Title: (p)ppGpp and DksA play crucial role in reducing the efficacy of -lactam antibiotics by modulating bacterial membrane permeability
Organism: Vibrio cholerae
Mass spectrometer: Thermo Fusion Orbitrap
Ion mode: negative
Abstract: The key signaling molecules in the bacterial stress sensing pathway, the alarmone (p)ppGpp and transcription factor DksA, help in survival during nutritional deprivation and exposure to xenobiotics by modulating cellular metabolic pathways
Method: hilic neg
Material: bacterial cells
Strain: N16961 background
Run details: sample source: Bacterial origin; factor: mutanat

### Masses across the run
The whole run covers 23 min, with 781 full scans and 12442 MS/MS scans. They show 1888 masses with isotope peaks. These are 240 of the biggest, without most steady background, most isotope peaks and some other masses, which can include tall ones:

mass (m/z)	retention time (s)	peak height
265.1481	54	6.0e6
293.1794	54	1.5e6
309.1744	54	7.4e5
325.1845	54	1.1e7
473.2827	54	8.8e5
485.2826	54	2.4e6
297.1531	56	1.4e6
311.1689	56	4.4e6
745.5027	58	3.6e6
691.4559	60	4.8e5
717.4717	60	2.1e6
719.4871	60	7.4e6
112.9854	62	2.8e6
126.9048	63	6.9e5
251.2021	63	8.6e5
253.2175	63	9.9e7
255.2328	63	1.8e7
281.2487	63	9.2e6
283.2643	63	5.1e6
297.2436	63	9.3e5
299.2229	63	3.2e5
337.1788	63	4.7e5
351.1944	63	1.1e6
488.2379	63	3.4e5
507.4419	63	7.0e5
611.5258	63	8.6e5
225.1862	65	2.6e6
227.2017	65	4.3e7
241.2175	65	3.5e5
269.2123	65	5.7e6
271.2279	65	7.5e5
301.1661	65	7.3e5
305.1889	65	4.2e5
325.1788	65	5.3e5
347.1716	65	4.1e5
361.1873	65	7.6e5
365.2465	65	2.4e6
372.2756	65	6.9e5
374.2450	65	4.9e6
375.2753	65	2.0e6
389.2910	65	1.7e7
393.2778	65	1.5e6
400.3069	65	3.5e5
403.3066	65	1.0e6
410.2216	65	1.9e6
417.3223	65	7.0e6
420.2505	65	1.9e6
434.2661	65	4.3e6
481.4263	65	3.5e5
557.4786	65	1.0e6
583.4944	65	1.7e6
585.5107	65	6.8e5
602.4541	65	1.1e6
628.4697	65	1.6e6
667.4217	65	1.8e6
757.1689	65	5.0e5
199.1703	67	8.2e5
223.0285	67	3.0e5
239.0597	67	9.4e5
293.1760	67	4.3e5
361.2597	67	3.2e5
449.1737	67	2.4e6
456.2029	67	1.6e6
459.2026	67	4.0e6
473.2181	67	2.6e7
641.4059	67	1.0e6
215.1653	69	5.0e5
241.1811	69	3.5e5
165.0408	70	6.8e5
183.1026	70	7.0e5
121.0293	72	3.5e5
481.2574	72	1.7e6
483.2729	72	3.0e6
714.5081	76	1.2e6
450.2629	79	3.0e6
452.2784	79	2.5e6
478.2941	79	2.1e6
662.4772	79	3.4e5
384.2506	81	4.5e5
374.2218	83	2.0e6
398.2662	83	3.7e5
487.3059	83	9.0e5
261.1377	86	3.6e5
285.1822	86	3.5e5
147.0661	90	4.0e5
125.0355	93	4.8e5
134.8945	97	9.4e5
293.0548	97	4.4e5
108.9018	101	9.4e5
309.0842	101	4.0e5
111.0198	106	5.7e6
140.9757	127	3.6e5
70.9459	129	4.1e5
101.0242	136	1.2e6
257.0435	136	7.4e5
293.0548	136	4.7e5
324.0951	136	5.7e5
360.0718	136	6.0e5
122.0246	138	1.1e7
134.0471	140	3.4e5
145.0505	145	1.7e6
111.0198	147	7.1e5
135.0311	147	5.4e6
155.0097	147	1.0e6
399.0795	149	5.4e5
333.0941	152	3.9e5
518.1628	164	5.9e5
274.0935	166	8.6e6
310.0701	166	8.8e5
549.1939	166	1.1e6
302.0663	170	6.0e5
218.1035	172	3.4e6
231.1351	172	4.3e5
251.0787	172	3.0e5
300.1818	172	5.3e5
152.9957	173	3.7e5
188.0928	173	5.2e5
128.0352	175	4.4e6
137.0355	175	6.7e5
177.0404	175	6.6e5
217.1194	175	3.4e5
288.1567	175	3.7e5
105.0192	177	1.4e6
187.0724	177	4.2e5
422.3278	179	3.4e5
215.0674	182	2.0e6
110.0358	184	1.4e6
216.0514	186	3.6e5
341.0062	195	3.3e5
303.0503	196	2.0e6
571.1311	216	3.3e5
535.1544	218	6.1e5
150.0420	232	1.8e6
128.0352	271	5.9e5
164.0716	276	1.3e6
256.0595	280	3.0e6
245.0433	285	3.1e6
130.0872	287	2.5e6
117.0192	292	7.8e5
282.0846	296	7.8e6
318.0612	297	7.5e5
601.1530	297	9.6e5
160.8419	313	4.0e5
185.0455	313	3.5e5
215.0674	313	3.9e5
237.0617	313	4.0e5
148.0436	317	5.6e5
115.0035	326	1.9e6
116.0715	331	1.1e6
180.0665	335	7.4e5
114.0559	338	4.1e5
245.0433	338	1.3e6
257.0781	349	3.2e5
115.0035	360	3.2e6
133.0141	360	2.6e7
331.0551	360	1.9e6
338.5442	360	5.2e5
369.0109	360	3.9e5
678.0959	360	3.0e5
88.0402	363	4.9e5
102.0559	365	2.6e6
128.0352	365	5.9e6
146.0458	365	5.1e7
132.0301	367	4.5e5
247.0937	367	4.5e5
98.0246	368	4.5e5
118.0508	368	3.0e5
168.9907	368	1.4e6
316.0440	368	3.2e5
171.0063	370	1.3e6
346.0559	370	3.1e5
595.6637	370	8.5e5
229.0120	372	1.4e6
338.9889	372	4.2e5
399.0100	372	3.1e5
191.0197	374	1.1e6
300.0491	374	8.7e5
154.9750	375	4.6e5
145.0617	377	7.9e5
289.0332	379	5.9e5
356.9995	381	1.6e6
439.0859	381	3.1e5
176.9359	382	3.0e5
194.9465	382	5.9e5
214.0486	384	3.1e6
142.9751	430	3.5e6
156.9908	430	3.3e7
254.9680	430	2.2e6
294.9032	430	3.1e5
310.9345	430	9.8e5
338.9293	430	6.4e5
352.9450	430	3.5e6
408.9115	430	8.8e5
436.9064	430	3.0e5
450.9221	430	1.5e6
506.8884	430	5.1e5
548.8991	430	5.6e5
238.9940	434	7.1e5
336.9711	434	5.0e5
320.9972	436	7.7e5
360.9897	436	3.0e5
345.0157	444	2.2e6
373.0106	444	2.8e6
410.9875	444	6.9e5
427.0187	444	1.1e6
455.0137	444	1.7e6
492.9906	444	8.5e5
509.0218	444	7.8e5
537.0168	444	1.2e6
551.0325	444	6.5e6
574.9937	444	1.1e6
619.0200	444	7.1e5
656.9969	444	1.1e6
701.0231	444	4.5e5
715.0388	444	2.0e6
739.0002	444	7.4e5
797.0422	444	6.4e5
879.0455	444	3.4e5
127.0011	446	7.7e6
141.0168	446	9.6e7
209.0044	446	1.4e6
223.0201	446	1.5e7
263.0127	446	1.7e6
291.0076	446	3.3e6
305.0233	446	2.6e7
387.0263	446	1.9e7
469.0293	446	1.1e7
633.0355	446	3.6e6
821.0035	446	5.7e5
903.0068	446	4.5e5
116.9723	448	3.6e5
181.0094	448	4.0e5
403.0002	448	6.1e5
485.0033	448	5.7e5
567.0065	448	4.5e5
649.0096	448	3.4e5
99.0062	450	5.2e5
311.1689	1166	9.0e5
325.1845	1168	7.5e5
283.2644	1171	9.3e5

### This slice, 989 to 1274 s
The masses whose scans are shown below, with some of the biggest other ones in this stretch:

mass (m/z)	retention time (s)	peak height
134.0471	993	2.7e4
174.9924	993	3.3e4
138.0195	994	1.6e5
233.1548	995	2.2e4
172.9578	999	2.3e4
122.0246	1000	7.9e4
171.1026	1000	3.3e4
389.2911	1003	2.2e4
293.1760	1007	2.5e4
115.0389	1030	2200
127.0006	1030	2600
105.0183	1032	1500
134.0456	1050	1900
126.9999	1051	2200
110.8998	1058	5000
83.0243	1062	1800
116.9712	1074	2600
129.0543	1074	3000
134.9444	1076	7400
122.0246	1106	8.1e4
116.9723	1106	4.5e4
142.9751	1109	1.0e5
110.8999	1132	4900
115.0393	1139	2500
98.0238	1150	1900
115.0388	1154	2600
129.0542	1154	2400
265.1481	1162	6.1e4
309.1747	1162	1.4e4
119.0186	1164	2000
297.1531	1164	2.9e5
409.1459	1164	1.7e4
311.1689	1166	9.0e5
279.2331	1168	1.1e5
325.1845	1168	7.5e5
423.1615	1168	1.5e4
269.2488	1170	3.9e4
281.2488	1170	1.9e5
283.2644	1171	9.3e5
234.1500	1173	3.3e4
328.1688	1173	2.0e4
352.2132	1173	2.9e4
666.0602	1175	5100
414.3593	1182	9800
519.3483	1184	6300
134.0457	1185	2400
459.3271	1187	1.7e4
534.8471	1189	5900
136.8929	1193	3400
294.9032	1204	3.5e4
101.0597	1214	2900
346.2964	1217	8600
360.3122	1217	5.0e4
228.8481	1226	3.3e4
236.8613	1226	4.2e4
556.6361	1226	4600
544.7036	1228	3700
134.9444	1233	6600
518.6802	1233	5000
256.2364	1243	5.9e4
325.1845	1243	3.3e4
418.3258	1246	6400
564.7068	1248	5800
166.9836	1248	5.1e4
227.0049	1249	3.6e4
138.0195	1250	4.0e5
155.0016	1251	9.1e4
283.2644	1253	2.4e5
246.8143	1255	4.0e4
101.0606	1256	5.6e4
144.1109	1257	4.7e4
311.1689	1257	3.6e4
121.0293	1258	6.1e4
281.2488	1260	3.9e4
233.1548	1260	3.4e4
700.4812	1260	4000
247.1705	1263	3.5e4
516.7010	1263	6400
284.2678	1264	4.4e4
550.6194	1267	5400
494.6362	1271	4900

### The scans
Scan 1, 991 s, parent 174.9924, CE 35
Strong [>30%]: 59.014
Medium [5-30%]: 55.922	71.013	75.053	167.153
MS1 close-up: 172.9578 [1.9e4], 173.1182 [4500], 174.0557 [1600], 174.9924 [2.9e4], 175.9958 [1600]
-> No confident formula. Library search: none.

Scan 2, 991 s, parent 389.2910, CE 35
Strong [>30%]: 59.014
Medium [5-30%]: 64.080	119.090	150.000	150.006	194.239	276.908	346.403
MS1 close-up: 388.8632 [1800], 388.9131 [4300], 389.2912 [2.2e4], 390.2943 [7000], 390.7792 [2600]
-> Ion formula C21H41O6-; adduct and structure open. This scan alone may not settle the call.
Annotated peaks: m/z 59.014 C2H3O2-

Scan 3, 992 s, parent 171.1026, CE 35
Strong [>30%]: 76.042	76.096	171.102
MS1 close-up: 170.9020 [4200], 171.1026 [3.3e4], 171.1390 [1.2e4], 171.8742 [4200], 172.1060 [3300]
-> Ion formula probably C9H15O3-. This scan alone may not settle the call.

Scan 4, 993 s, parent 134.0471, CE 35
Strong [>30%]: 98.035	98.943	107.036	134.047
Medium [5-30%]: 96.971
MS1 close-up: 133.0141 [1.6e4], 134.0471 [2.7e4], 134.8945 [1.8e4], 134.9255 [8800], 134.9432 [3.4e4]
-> Ion formula C5H4N5-; adduct and structure open. This scan alone may not settle the call.

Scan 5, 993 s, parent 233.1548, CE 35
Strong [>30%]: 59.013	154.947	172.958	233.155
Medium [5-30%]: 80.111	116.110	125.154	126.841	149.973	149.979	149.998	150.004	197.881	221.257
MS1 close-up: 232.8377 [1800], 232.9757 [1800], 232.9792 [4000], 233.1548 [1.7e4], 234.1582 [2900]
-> Ion formula probably C15H21O2-. This scan alone may not settle the call. Much of the strong signal is not assigned to this ion.

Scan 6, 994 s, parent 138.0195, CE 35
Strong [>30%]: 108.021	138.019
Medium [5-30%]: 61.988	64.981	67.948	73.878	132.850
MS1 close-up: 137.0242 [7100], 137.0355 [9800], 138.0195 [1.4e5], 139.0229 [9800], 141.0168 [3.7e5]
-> Ion formula C6H4NO3-; adduct and structure open. This scan alone may not settle the call.

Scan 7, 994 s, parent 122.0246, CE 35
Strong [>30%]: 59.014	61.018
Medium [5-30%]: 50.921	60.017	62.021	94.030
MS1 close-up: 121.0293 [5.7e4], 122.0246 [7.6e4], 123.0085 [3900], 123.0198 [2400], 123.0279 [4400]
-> Ion C6H4NO2-, likely [M-H]- of C6H5NO2; structure open.

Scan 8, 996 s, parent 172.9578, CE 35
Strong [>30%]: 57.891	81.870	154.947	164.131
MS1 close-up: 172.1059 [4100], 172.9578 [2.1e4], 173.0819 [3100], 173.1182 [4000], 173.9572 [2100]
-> Likely inorganic or metal-containing ion.

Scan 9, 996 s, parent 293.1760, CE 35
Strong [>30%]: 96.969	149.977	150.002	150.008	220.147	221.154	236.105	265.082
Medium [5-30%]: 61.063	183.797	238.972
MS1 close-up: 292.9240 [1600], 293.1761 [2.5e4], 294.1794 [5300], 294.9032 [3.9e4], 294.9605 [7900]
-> Ion formula C17H25O4-; adduct and structure open. This scan alone may not settle the call. Much of the strong signal is not assigned to this ion.

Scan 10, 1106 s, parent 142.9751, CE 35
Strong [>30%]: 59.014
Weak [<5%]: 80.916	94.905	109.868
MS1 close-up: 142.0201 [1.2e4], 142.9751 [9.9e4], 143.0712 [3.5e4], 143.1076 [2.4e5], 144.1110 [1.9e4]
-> Ion formula probably C2H4ClO5-. Another ion of the same compound would help confirm this. The spectrum may be mixed.

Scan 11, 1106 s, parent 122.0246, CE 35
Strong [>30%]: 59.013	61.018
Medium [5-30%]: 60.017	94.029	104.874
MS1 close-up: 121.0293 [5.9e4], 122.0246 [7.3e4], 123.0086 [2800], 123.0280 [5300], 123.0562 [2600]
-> Ion C6H4NO2-, likely [M-H]- of C6H5NO2; structure open.

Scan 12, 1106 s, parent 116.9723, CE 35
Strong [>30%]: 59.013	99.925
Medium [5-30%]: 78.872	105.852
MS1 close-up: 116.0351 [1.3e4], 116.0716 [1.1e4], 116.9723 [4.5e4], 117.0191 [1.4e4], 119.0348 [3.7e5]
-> Likely inorganic or metal-containing ion.

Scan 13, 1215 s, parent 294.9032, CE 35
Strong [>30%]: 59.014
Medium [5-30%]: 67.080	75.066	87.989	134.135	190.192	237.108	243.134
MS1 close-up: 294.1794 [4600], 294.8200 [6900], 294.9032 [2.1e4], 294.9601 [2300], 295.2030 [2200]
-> Likely salt cluster ion: C4H6O8ClK2-. This scan alone may not settle the call.

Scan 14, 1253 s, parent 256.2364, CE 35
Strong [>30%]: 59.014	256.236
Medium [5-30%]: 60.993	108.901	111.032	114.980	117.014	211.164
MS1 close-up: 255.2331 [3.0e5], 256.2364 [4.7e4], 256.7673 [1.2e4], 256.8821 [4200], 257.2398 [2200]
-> Ion formula C16H31O2-; adduct and structure open. What was isolated is the M+1 isotope of that ion.

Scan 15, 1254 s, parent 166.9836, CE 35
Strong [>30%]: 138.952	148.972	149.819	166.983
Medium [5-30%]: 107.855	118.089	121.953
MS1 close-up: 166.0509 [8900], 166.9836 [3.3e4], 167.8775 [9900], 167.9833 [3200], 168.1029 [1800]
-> Likely inorganic or metal-containing ion.

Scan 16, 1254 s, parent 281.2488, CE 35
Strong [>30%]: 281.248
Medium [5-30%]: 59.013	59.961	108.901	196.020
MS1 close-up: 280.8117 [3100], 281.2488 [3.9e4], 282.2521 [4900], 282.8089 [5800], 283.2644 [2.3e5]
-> Ion formula probably C18H33O2-. This scan alone may not settle the call.

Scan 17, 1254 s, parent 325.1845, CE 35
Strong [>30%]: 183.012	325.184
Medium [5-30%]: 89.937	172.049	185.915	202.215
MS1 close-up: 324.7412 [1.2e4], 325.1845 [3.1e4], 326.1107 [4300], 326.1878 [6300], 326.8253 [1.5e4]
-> Ion formula probably C18H29O3S-. This scan alone may not settle the call.
Annotated peaks: m/z 325.184 C18H29O3S- (precursor) | m/z 183.012 C8H7O3S-
Possible structures for C18H30O3S [M-H]- (probability): Dodecylbenzenesulfonic acid, CCCCCCCCCCCCc1ccc(S(=O)(=O)O)cc1 0.21 | 2-dodecylbenzenesulfonic acid, CCCCCCCCCCCCc1ccccc1S(=O)(=O)O 0.08 | 4-dodecan-3-ylbenzenesulfonic acid, CCCCCCCCCC(CC)c1ccc(S(=O)(=O)O)cc1 0.08 | none of these 0.63

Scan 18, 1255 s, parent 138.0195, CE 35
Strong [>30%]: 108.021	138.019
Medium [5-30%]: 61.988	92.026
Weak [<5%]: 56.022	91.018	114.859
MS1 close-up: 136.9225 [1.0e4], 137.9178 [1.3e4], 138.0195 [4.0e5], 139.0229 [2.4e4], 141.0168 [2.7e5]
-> Ion formula C6H4NO3-; adduct and structure open.

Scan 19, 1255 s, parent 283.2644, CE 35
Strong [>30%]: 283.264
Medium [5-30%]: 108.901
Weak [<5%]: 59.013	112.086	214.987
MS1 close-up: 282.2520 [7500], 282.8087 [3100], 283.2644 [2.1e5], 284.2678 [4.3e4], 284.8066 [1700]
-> Ion C18H35O2-, likely [M-H]- of C18H36O2; structure open.

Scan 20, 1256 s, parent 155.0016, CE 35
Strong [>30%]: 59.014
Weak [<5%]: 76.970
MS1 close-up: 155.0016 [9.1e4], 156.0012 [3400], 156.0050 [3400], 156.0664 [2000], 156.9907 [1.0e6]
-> Ion formula probably C3H7O5S-. This spectrum alone may not be enough to confirm it.
Annotated peaks: m/z 59.014 C2H3O2- (CH4O3S lost)
Possible structures for C3H8O5S [M-H]- (probability): LLQ, O=S(=O)(O)CC(O)CO 0.45 | 2,2-dihydroxypropane-1-sulfonic acid, CC(O)(O)CS(=O)(=O)O 0.03 | none of these 0.52

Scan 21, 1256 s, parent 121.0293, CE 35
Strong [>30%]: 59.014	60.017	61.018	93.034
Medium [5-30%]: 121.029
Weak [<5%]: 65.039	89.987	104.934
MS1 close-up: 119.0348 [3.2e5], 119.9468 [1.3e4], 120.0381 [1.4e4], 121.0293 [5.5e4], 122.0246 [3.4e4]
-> Ion C7H5O2-, likely [M-H]- of C7H6O2; structure open.

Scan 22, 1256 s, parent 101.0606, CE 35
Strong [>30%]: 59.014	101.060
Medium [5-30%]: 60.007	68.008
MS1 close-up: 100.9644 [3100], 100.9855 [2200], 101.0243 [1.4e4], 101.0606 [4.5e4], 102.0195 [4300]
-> Ion formula probably C5H9O2-.
Annotated peaks: m/z 101.060 C5H9O2- (precursor) | m/z 59.014 C2H3O2- (C3H6 lost)

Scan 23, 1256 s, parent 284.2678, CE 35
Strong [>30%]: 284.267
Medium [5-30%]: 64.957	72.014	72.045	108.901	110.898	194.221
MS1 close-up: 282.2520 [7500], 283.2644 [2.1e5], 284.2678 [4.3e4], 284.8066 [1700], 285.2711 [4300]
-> Ion formula probably C18H35O2-. What was isolated is the M+1 isotope of that ion.

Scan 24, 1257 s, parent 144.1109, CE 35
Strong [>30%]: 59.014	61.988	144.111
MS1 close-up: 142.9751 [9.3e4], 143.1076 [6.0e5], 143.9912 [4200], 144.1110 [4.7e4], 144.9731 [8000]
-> Ion formula probably C8H15O2-. What was isolated is the M+1 isotope of that ion.

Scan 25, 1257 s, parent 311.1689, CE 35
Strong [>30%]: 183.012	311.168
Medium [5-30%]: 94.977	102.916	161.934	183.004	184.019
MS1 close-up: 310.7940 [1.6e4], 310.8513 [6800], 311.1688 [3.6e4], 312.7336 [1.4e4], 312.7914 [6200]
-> Ion C17H27O3S-, likely [M-H]- of C17H28O3S; structure open. Class: Benzene and substituted derivatives. This scan alone may not settle the call.
Annotated peaks: m/z 311.168 C17H27O3S- (precursor) | m/z 184.019 C8H8O3S-• | m/z 183.012 C8H7O3S-
Possible structures for C17H28O3S [M-H]- (probability): 4-undecan-3-ylbenzenesulfonic acid, CCCCCCCCC(CC)c1ccc(S(=O)(=O)O)cc1 0.12 | 4-undecan-6-ylbenzenesulfonic acid, CCCCCC(CCCCC)c1ccc(S(=O)(=O)O)cc1 0.10 | C11-LAS, CCCCCCC(CCCC)c1ccc(S(=O)(=O)O)cc1 0.06 | 4-undecan-2-ylbenzenesulfonic acid, CCCCCCCCCC(C)c1ccc(S(=O)(=O)O)cc1 0.06 | none of these 0.66

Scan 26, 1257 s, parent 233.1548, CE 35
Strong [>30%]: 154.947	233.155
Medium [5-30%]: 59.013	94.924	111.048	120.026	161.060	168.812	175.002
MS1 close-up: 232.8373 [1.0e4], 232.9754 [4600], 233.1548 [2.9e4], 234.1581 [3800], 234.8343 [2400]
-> Ion formula probably C15H21O2-.

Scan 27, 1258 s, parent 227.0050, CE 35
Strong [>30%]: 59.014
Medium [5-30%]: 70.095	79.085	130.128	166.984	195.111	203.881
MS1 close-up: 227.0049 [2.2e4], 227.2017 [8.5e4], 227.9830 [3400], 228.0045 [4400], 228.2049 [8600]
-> Candidate ion formulas, none certain: C6H11O5S2-, score 0.12. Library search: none. The spectrum may be mixed.

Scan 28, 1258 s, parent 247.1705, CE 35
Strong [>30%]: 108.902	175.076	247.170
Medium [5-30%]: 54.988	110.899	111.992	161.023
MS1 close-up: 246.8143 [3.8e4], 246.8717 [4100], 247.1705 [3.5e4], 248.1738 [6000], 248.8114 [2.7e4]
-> Ion formula C16H23O2-; adduct and structure open. This scan alone may not settle the call. Much of the strong signal is not assigned to this ion. The spectrum may be mixed.

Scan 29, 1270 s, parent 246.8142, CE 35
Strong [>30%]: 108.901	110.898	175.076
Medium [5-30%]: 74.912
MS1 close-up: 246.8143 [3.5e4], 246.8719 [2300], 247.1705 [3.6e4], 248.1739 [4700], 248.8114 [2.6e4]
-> Likely inorganic or metal-containing ion. This scan alone may not settle the call. The spectrum may be mixed.

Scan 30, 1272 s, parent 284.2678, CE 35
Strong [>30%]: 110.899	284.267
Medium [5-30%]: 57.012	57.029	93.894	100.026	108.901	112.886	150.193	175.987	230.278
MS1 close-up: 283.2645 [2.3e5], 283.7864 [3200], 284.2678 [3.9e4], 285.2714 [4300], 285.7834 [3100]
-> Ion formula probably C18H35O2-. What was isolated is the M+1 isotope of that ion.

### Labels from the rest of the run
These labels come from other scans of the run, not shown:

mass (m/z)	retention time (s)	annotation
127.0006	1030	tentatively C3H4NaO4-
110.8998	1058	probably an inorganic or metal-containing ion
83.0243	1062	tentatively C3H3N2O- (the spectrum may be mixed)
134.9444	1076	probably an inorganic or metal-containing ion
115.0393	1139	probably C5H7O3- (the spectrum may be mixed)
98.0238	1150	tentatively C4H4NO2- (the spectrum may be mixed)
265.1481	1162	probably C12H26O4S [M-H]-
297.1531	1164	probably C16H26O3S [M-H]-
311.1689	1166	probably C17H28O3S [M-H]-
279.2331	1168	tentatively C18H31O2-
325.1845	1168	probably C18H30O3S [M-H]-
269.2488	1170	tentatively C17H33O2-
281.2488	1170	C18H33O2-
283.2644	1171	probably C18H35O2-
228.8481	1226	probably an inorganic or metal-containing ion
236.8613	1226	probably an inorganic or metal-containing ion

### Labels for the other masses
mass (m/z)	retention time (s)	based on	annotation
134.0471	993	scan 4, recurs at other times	probably C5H4N5- (perhaps background, or a peak's tail)
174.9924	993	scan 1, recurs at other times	unknown (perhaps background, or a peak's tail)
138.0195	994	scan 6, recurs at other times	probably C6H4NO3- (perhaps background, or a peak's tail)
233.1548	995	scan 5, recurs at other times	tentatively C15H21O2- (the spectrum may be mixed) (perhaps background, or a peak's tail)
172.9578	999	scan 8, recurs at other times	probably an inorganic or metal-containing ion (perhaps background, or a peak's tail)
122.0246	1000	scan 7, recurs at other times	probably C6H5NO2 [M-H]- (perhaps background, or a peak's tail)
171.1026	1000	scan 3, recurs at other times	tentatively C9H15O3- (perhaps background, or a peak's tail)
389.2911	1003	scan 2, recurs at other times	probably C21H41O6- (perhaps background, or a peak's tail)
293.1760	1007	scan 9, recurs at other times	probably C17H25O4- (the spectrum may be mixed) (perhaps background, or a peak's tail)
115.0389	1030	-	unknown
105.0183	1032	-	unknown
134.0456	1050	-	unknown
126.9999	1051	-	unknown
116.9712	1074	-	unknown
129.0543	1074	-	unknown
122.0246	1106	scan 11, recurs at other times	probably C6H5NO2 [M-H]- (perhaps background, or a peak's tail)
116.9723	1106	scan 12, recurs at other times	probably an inorganic or metal-containing ion (perhaps background, or a peak's tail)
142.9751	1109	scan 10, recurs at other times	tentatively C2H4ClO5- (the spectrum may be mixed) (perhaps background, or a peak's tail)
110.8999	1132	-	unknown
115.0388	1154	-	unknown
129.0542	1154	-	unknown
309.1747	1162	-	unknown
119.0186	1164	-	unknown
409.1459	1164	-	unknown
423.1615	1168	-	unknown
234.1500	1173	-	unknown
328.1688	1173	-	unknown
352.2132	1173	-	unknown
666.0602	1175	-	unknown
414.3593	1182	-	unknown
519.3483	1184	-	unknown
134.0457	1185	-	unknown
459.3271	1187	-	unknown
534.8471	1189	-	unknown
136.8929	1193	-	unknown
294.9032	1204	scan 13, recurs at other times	probably a salt cluster ion (perhaps background, or a peak's tail)
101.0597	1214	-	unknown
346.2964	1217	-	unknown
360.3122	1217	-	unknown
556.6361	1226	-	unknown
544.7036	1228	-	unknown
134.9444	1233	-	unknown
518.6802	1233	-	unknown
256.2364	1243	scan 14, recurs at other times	perhaps an isotope peak of C16H31O2- (perhaps background, or a peak's tail)
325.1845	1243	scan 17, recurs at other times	tentatively C18H29O3S- (perhaps background, or a peak's tail)
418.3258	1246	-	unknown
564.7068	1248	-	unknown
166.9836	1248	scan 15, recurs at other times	probably an inorganic or metal-containing ion (perhaps background, or a peak's tail)
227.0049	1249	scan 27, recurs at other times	unknown (perhaps background, or a peak's tail)
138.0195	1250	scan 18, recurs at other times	probably C6H4NO3- (perhaps background, or a peak's tail)
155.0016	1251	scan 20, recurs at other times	tentatively C3H7O5S- (perhaps background, or a peak's tail)
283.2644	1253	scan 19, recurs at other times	probably C18H36O2 [M-H]- (perhaps background, or a peak's tail)
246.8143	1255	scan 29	probably an inorganic or metal-containing ion
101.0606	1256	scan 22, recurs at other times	tentatively C5H9O2- (perhaps background, or a peak's tail)
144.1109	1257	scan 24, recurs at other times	perhaps an isotope peak of C8H15O2- (perhaps background, or a peak's tail)
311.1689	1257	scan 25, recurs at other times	probably C17H28O3S [M-H]- (perhaps background, or a peak's tail)
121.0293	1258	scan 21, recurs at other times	probably C7H6O2 [M-H]- (perhaps background, or a peak's tail)
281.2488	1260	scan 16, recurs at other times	tentatively C18H33O2- (perhaps background, or a peak's tail)
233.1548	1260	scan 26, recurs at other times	tentatively C15H21O2- (perhaps background, or a peak's tail)
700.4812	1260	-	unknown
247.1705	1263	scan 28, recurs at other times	probably C16H23O2- (the spectrum may be mixed) (perhaps background, or a peak's tail)
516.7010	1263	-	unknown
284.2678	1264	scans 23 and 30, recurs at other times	perhaps an isotope peak of C18H35O2- (perhaps background, or a peak's tail)
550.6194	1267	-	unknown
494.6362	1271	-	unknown